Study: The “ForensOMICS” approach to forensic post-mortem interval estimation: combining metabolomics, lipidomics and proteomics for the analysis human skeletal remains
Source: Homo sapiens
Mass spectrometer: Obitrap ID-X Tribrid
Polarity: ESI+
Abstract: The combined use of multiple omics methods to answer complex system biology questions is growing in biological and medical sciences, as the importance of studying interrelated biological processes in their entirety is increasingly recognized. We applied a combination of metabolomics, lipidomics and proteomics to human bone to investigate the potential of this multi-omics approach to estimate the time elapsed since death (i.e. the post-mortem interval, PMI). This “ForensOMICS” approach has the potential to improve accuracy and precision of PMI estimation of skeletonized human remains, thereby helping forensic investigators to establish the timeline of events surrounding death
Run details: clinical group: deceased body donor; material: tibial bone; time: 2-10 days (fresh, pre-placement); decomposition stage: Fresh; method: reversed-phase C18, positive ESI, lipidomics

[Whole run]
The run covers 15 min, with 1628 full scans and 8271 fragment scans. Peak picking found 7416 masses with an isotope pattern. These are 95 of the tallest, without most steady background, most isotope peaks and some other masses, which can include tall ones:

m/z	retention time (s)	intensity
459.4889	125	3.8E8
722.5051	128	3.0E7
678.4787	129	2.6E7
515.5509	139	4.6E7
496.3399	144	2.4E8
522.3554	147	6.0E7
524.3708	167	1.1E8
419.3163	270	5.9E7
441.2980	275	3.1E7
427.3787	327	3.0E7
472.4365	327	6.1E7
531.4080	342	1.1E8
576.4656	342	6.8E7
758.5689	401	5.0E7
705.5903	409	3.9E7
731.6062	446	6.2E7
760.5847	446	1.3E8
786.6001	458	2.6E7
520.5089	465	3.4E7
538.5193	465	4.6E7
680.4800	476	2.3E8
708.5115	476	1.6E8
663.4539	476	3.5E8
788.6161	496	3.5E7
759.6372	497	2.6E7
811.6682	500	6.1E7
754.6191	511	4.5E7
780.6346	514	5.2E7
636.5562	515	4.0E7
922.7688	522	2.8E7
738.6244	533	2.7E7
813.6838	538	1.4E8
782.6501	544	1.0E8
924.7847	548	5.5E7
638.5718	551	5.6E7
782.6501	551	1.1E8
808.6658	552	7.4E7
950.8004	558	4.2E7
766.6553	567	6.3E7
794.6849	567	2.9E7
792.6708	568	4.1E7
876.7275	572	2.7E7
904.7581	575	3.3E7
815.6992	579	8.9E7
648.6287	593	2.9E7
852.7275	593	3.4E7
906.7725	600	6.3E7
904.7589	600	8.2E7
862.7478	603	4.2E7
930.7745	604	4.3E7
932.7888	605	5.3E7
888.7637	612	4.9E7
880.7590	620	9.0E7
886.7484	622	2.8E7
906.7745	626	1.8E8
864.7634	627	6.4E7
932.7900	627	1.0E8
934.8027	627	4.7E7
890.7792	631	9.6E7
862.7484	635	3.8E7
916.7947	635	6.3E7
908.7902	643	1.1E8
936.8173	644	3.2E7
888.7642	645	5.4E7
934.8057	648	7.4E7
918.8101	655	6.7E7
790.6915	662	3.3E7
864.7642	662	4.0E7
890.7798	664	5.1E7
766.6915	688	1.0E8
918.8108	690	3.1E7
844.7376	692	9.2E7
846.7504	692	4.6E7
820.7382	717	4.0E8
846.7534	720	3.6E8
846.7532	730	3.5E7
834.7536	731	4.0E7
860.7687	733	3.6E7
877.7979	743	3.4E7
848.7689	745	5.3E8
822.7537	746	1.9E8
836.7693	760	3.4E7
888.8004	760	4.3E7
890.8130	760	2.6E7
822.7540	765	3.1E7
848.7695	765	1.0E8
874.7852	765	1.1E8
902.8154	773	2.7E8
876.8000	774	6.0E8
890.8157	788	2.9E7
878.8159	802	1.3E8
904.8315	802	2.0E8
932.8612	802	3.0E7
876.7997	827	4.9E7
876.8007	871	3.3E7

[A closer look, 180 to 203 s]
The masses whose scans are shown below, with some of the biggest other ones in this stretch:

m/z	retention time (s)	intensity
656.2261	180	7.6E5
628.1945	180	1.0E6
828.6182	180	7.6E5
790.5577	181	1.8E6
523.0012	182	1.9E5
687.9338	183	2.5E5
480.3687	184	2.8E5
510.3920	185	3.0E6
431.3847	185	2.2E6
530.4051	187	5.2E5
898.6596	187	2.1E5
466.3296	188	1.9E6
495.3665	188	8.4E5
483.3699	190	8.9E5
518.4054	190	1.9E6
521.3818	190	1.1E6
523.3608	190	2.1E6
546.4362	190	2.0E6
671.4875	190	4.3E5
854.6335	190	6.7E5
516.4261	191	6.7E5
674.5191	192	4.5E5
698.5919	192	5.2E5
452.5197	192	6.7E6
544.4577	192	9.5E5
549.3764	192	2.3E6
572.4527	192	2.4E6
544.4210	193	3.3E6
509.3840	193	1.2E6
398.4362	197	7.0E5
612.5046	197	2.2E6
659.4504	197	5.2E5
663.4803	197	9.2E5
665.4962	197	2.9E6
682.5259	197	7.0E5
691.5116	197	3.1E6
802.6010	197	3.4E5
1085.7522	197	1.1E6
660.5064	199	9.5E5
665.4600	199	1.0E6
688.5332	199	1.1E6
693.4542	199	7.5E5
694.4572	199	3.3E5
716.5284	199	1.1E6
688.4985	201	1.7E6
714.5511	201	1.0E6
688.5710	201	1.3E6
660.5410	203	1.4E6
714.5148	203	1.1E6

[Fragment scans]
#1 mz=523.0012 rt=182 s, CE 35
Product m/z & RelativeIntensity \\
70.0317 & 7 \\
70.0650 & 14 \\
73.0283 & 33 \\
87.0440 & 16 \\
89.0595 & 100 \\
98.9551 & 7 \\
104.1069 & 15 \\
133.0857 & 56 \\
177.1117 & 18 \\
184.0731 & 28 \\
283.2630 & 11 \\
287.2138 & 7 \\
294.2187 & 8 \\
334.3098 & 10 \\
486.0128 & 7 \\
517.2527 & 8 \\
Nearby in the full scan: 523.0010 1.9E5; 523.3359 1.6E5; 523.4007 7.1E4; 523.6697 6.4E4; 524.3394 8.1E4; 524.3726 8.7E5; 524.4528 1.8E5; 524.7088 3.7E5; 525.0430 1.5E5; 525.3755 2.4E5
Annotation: Small ions: 104.1069 C5H14NO+, 89.0595 C4H9O2+, 87.0440 C4H7O2+, 73.0283 C3H5O2+, 70.0650 C4H8N+. Often a marker: 89.0595 (polyethylene glycol unit); isomers are possible. The spectrum may be mixed.

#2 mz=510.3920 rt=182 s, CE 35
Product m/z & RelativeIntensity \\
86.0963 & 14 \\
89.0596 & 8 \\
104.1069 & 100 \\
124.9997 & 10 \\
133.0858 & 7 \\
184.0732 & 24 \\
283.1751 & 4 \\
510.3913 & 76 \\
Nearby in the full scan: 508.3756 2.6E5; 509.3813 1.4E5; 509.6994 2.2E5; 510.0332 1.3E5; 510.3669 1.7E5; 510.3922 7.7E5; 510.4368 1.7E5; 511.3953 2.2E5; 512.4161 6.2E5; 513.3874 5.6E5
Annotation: Tentatively the lipid LPC O-18:0 (C26H56NO6P, [M+H]+). Confidence 0.57.
Annotated peaks:
- m/z 86.0963 C5H12N+
- m/z 104.1069 C5H14NO+
- m/z 124.9997 C2H6O4P+
- m/z 184.0732 C5H15NO4P+
- m/z 510.3913 C26H57NO6P+ (precursor)

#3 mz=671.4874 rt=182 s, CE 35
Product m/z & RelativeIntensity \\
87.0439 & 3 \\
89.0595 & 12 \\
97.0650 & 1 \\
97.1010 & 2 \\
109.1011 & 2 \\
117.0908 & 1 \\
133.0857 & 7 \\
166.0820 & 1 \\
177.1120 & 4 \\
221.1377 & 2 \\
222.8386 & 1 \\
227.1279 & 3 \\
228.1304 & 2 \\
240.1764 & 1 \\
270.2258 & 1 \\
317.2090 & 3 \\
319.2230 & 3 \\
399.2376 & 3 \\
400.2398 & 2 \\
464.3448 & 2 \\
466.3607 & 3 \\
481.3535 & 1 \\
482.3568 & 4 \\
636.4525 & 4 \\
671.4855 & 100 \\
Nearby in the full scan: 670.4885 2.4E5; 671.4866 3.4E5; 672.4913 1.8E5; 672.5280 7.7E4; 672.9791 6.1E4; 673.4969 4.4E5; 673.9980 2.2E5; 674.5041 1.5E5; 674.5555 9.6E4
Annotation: Tentative composition C39H68NaO7+.
Annotated peaks:
- m/z 87.0439 C4H7O2+
- m/z 97.0650 C6H9O+
- m/z 97.1010 C7H13+
- m/z 109.1011 C8H13+
- m/z 117.0908 C6H13O2+
- m/z 227.1279 C12H19O4+
- m/z 317.2090 C18H30NaO3+
- m/z 319.2230 C18H32NaO3+
- m/z 399.2376 C21H35O7+
- m/z 671.4855 C39H68NaO7+ (precursor)

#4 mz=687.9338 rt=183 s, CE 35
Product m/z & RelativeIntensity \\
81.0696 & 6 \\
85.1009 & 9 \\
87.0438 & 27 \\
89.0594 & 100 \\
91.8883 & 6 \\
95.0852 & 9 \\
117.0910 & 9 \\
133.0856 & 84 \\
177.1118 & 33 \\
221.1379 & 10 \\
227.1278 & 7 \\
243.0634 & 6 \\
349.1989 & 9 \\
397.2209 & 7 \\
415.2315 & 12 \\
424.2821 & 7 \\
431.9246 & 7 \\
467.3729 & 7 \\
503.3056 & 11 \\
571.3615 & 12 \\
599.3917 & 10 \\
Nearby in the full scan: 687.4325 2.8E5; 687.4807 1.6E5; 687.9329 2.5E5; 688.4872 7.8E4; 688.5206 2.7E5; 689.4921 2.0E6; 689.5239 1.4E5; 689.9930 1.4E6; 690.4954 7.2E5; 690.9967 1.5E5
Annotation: Small ions: 117.0910 C6H13O2+, 95.0852 C7H11+, 89.0594 C4H9O2+, 87.0438 C4H7O2+, 85.1009 C6H13+, 81.0696 C6H9+. Often a marker: 89.0594 (polyethylene glycol unit); isomers are possible. The spectrum may be mixed.

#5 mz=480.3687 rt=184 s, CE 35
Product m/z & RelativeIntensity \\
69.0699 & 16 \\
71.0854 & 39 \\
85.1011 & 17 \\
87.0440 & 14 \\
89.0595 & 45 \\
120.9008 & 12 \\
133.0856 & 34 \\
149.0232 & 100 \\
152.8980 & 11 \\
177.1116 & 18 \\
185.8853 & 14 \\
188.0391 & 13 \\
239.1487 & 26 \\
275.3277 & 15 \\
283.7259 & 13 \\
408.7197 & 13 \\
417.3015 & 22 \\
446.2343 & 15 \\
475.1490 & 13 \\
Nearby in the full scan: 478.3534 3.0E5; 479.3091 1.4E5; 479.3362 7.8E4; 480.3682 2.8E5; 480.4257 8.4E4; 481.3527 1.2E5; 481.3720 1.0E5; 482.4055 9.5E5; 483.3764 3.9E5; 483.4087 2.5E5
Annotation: Tentative composition C28H50NO5+. Confidence 0.56.
Annotated peaks:
- m/z 69.0699 C5H9+
- m/z 71.0854 C5H11+
- m/z 85.1011 C6H13+
- m/z 87.0440 C4H7O2+
- m/z 149.0232 C8H5O3+

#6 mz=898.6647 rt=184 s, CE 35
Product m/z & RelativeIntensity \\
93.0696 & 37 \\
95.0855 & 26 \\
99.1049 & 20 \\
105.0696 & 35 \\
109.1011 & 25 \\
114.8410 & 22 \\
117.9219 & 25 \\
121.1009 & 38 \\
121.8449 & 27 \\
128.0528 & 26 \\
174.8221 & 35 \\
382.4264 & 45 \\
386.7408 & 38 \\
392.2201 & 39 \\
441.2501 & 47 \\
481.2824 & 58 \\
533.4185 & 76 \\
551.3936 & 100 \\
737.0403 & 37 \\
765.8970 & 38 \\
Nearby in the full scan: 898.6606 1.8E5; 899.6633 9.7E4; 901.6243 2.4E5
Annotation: Small ions: 121.1009 C9H13+, 109.1011 C8H13+, 105.0696 C8H9+, 95.0855 C7H11+, 93.0696 C7H9+.

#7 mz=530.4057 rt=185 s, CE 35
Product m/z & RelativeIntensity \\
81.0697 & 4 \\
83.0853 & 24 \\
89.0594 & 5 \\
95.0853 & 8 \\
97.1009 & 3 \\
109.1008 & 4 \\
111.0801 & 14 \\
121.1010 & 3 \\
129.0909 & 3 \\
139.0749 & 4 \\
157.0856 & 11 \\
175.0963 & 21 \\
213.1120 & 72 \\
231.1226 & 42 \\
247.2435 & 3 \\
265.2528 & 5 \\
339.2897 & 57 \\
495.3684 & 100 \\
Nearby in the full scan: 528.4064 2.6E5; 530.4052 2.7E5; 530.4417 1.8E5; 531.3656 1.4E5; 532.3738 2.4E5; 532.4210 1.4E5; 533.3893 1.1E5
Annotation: Tentative composition C29H56NO7+.
Annotated peaks:
- m/z 83.0853 C6H11+
- m/z 95.0853 C7H11+
- m/z 111.0801 C7H11O+
- m/z 139.0749 C8H11O2+
- m/z 157.0856 C8H13O3+
- m/z 175.0963 C8H15O4+
- m/z 213.1120 C11H17O4+
- m/z 231.1226 C11H19O5+
- m/z 265.2528 C18H33O+
- m/z 339.2897 C21H39O3+
- m/z 495.3684 C29H51O6+

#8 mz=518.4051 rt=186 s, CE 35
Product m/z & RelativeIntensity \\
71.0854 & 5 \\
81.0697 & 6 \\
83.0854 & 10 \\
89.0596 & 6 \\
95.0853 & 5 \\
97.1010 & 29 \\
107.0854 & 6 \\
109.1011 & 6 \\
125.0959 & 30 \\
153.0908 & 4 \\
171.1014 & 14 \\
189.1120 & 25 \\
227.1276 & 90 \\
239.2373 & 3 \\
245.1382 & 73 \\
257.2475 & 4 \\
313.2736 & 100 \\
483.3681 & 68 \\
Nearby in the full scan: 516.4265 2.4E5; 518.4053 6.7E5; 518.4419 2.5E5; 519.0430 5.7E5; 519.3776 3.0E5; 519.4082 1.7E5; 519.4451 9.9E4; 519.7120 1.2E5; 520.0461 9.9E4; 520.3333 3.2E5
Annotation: Tentative composition C28H56NO7+. The spectrum may be mixed.
Annotated peaks:
- m/z 71.0854 C5H11+
- m/z 81.0697 C6H9+
- m/z 83.0854 C6H11+
- m/z 95.0853 C7H11+
- m/z 97.1010 C7H13+
- m/z 107.0854 C8H11+
- m/z 109.1011 C8H13+
- m/z 125.0959 C8H13O+
- m/z 171.1014 C9H15O3+
- m/z 189.1120 C9H17O4+
- m/z 227.1276 C12H19O4+
- m/z 245.1382 C12H21O5+
- m/z 313.2736 C19H37O3+
- m/z 483.3681 C28H51O6+

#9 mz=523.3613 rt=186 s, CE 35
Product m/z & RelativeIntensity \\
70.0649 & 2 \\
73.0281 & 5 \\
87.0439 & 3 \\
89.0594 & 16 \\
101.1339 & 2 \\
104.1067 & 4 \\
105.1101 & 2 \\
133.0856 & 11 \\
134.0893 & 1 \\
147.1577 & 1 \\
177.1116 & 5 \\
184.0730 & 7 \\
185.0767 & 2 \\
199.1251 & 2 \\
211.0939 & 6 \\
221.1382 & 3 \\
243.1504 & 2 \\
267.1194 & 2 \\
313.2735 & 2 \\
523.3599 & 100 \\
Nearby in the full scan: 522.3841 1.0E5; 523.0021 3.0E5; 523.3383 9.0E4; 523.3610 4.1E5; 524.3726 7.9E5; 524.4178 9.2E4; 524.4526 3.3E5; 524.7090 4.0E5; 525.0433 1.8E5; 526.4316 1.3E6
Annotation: Elutes with scan 8, and the two masses fit one molecule, C28H52O7, as [M+NH4]+ there and [M+Na]+ here. Without that clue: Small ions: 104.1067 C5H14NO+, 89.0594 C4H9O2+, 87.0439 C4H7O2+, 73.0281 C3H5O2+, 70.0649 C4H8N+. Often a marker: 104.1067 (choline), 89.0594 (polyethylene glycol unit); isomers are possible.

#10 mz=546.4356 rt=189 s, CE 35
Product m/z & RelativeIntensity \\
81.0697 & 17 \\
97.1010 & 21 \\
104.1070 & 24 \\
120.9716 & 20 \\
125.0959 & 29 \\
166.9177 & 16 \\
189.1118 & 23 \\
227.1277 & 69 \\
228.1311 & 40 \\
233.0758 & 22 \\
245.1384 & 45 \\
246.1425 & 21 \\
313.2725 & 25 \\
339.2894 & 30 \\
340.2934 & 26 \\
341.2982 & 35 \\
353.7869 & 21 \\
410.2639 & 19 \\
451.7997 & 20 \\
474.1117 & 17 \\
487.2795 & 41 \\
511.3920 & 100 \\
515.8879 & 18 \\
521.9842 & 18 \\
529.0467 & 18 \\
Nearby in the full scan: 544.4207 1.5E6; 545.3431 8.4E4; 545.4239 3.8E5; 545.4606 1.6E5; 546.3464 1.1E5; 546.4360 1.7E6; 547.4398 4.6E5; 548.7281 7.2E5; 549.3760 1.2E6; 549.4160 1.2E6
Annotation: Small ions: 125.0959 C8H13O+, 104.1070 C5H14NO+, 97.1010 C7H13+, 81.0697 C6H9+. Often a marker: 104.1070 (choline); isomers are possible.

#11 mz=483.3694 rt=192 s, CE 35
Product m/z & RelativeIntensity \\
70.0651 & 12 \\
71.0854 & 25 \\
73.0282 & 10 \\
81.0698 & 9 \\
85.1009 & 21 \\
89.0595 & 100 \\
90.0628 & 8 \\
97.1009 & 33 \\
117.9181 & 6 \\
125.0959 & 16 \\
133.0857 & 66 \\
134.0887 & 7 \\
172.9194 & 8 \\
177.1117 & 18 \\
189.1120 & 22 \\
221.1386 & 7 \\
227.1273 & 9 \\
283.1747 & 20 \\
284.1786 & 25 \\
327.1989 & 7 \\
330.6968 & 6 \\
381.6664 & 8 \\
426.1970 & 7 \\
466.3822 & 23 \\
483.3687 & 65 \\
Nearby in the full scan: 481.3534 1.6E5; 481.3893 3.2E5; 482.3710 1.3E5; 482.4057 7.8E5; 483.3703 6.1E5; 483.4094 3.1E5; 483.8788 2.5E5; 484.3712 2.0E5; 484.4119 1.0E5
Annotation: Appears at about the same time as scan 8, and the two masses fit one molecule, C28H52O7, as [M+NH4]+ there and [M+H-H2O]+ here. Without that clue: Small ions: 125.0959 C8H13O+, 97.1009 C7H13+, 89.0595 C4H9O2+, 85.1009 C6H13+, 81.0698 C6H9+, 73.0282 C3H5O2+, 71.0854 C5H11+, 70.0651 C4H8N+. Often a marker: 89.0595 (polyethylene glycol unit); isomers are possible.

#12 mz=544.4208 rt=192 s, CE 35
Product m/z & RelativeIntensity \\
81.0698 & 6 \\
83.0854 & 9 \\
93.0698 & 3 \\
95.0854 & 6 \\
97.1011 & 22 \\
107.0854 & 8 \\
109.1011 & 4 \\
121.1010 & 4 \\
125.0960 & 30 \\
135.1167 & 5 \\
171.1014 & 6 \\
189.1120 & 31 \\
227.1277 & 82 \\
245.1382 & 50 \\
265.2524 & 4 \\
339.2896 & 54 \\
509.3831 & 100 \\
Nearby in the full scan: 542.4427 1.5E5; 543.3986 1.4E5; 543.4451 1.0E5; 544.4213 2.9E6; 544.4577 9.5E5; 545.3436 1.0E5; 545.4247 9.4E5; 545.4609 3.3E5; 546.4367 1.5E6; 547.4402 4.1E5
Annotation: Composition C30H58NO7+; not identified further. Confidence 1.00. Likely class: Glycerolipids.
Annotated peaks:
- m/z 81.0698 C6H9+
- m/z 83.0854 C6H11+
- m/z 95.0854 C7H11+
- m/z 97.1011 C7H13+
- m/z 107.0854 C8H11+
- m/z 109.1011 C8H13+
- m/z 125.0960 C8H13O+
- m/z 135.1167 C10H15+
- m/z 171.1014 C9H15O3+
- m/z 189.1120 C9H17O4+
- m/z 227.1277 C12H19O4+
- m/z 245.1382 C12H21O5+
- m/z 339.2896 C21H39O3+
- m/z 509.3831 C30H53O6+

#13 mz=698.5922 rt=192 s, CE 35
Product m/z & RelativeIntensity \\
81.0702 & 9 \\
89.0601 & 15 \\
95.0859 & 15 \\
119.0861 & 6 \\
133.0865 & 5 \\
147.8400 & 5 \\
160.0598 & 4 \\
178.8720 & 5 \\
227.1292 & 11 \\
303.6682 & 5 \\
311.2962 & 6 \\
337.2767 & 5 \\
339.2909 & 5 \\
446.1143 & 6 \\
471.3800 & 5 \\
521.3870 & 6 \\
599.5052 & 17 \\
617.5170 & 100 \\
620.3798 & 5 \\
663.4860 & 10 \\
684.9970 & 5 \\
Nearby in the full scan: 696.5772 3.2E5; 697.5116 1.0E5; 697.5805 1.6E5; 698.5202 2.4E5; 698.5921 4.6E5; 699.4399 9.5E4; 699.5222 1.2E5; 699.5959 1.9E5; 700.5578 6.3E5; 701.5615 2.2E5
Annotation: Small ions: 95.0859 C7H11+, 89.0601 C4H9O2+, 81.0702 C6H9+. Often a marker: 89.0601 (polyethylene glycol unit); isomers are possible.

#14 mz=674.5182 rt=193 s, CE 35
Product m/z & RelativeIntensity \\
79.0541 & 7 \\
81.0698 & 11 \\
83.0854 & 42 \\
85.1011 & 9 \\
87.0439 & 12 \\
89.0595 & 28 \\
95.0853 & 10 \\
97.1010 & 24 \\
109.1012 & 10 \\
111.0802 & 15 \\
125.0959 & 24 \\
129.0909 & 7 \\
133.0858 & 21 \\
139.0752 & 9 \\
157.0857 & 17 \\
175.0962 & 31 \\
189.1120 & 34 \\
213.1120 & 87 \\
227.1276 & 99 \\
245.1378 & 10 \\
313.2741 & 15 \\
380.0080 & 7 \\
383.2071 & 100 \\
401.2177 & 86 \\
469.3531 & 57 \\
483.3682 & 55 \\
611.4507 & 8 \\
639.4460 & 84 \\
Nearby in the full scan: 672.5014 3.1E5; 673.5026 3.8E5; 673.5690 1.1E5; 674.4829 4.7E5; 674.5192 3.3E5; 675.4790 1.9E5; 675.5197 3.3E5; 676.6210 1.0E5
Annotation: Small ions: 157.0857 C8H13O3+, 129.0909 C7H13O2+, 125.0959 C8H13O+, 111.0802 C7H11O+, 109.1012 C8H13+, 97.1010 C7H13+, 95.0853 C7H11+, 89.0595 C4H9O2+, 87.0439 C4H7O2+, 85.1011 C6H13+, 83.0854 C6H11+, 81.0698 C6H9+, 79.0541 C6H7+. Often a marker: 89.0595 (polyethylene glycol unit); isomers are possible. The spectrum may be mixed.

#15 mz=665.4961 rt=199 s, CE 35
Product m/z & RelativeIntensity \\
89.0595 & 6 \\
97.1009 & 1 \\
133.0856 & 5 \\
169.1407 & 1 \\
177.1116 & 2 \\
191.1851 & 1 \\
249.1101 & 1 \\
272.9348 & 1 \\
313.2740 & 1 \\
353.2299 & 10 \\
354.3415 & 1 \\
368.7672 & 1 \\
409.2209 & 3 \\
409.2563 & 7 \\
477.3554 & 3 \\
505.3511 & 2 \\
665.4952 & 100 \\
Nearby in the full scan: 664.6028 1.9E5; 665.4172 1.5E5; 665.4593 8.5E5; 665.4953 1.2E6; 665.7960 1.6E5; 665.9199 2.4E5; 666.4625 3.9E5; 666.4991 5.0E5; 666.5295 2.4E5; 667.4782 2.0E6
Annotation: Likely formula C37H70O8 ([M+Na]+, ion C37H70NaO8+). Confidence 0.82. The spectrum may be mixed.
Annotated peaks:
- m/z 97.1009 C7H13+
- m/z 249.1101 C12H18NaO4+
- m/z 313.2740 C19H37O3+
- m/z 353.2299 C18H34NaO5+
- m/z 409.2563 C21H38NaO6+
- m/z 477.3554 C27H50NaO5+
- m/z 665.4952 C37H70NaO8+ (precursor)

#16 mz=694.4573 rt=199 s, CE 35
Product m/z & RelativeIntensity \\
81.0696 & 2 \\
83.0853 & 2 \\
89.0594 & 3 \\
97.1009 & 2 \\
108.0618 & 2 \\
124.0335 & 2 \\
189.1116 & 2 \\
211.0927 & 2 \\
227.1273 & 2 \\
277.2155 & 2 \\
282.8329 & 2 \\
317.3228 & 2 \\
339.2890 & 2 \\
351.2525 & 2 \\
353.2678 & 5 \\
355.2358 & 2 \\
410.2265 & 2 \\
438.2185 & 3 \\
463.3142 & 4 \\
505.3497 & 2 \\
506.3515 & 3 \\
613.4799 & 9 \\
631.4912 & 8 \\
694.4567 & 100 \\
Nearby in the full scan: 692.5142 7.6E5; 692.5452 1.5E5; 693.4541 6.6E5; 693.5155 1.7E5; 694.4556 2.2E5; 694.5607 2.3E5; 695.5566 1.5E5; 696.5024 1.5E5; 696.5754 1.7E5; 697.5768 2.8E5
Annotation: Tentative composition C37H66NaO10+. What was isolated is the M+1 isotope of that ion. The spectrum may be mixed.

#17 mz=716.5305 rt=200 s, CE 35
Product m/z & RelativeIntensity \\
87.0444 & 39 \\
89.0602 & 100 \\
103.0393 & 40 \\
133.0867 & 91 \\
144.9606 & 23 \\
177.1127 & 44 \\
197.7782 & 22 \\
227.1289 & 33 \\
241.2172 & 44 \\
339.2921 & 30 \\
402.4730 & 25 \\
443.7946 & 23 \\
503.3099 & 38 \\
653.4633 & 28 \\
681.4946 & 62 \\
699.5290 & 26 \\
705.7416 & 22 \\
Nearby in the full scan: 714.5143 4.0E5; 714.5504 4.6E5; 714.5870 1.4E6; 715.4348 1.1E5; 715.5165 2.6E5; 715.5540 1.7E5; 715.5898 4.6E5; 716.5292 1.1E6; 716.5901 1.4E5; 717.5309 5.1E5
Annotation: Losses from the precursor: H2O + NH3 to 681.4946. Small ions: 103.0393 C4H7O3+, 89.0602 C4H9O2+, 87.0444 C4H7O2+. Often a marker: 89.0602 (polyethylene glycol unit); isomers are possible.

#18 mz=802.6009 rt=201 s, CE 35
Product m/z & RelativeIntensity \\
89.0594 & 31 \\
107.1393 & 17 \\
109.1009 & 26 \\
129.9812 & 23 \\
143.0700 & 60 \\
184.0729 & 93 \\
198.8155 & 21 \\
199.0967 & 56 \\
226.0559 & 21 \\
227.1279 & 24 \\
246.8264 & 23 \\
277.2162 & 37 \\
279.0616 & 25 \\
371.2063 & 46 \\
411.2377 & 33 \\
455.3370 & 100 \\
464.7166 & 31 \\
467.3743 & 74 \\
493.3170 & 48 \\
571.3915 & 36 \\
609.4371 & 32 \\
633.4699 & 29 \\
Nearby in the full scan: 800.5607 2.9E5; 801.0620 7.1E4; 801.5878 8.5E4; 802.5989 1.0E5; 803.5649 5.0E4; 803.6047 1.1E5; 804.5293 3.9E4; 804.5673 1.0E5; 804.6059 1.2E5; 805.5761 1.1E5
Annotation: Small ions: 143.0700 C7H11O3+, 109.1009 C8H13+, 89.0594 C4H9O2+. Often a marker: 89.0594 (polyethylene glycol unit); isomers are possible.

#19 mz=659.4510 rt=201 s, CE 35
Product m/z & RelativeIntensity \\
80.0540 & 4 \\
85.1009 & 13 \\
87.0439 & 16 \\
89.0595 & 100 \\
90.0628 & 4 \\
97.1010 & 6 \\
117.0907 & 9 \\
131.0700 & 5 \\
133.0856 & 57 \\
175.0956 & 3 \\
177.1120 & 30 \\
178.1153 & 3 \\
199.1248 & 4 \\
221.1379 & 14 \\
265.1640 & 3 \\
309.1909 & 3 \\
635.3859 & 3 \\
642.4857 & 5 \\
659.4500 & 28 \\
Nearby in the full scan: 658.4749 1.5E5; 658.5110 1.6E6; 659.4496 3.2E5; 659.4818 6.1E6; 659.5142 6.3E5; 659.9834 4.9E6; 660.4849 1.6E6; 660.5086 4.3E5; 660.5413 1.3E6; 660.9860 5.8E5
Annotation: Tentative composition C39H63O8+. This spectrum alone may not be enough to confirm it. Confidence 0.59. The spectrum may be mixed.
Annotated peaks:
- m/z 85.1009 C6H13+
- m/z 87.0439 C4H7O2+
- m/z 97.1010 C7H13+
- m/z 117.0907 C6H13O2+
- m/z 131.0700 C6H11O3+
- m/z 659.4500 C39H63O8+ (precursor)
Chance of each structure for C39H62O8 [M+H]+:
- C=CC=CCCC1OC2CCC3(C)OC4C(O)CC5(C)OC(CCC=C(C)C(C)=CCO)C(C)CC5OC4CC3OC2CCC1(C)O 31%
- something else 69%

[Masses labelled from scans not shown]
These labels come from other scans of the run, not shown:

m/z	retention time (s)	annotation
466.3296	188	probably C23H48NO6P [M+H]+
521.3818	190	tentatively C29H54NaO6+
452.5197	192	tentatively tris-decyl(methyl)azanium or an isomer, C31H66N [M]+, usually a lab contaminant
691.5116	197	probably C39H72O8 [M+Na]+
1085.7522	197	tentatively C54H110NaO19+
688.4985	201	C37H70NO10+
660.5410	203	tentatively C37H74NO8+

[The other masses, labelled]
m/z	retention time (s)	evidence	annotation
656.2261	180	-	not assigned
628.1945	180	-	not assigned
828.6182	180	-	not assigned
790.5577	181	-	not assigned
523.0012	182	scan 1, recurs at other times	not assigned (perhaps background, or a peak's tail)
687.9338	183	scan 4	not assigned
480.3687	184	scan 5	tentatively C28H50NO5+
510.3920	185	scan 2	tentatively LPC O-18:0, C26H56NO6P [M+H]+
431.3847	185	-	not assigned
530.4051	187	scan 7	tentatively C29H56NO7+
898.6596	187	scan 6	not assigned
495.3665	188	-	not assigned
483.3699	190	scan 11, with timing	probably [M+H-H2O]+ of the molecule that gives 518.4054 (tentatively C28H52O7)
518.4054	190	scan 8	tentatively C28H56NO7+ (the spectrum may be mixed), which with 523.3608 and 483.3699 fits [M+NH4]+ of C28H52O7
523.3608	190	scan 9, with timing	probably [M+Na]+ of the molecule that gives 518.4054 (tentatively C28H52O7)
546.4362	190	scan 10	not assigned
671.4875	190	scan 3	tentatively C39H68NaO7+
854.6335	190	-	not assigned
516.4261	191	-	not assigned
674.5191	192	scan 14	not assigned
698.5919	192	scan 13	not assigned
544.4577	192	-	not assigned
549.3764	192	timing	probably [M+Na]+ of the molecule that gives 544.4210 (C30H54O7)
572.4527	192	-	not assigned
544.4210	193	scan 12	C30H58NO7+, which with 549.3764 and 509.3840 fits [M+NH4]+ of C30H54O7
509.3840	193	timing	probably [M+H-H2O]+ of the molecule that gives 544.4210 (C30H54O7)
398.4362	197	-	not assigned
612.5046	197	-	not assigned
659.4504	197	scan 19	tentatively C39H63O8+ (the spectrum may be mixed)
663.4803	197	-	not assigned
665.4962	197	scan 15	probably C37H70O8 [M+Na]+ (the spectrum may be mixed)
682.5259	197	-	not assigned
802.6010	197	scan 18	not assigned
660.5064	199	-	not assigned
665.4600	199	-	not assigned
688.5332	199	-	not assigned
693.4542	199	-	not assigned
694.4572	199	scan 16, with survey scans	probably an isotope peak of 693.4542
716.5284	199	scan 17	not assigned
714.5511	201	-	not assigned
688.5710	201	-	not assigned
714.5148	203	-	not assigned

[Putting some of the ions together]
- At 190 s, 3 masses probably come from one molecule, C28H52O7: 518.4054 [M+NH4]+, 523.3608 [M+Na]+ and 483.3699 [M+H-H2O]+.
- At 193 s, 3 masses probably come from one molecule, C30H54O7: 544.4210 [M+NH4]+, 549.3764 [M+Na]+ and 509.3840 [M+H-H2O]+.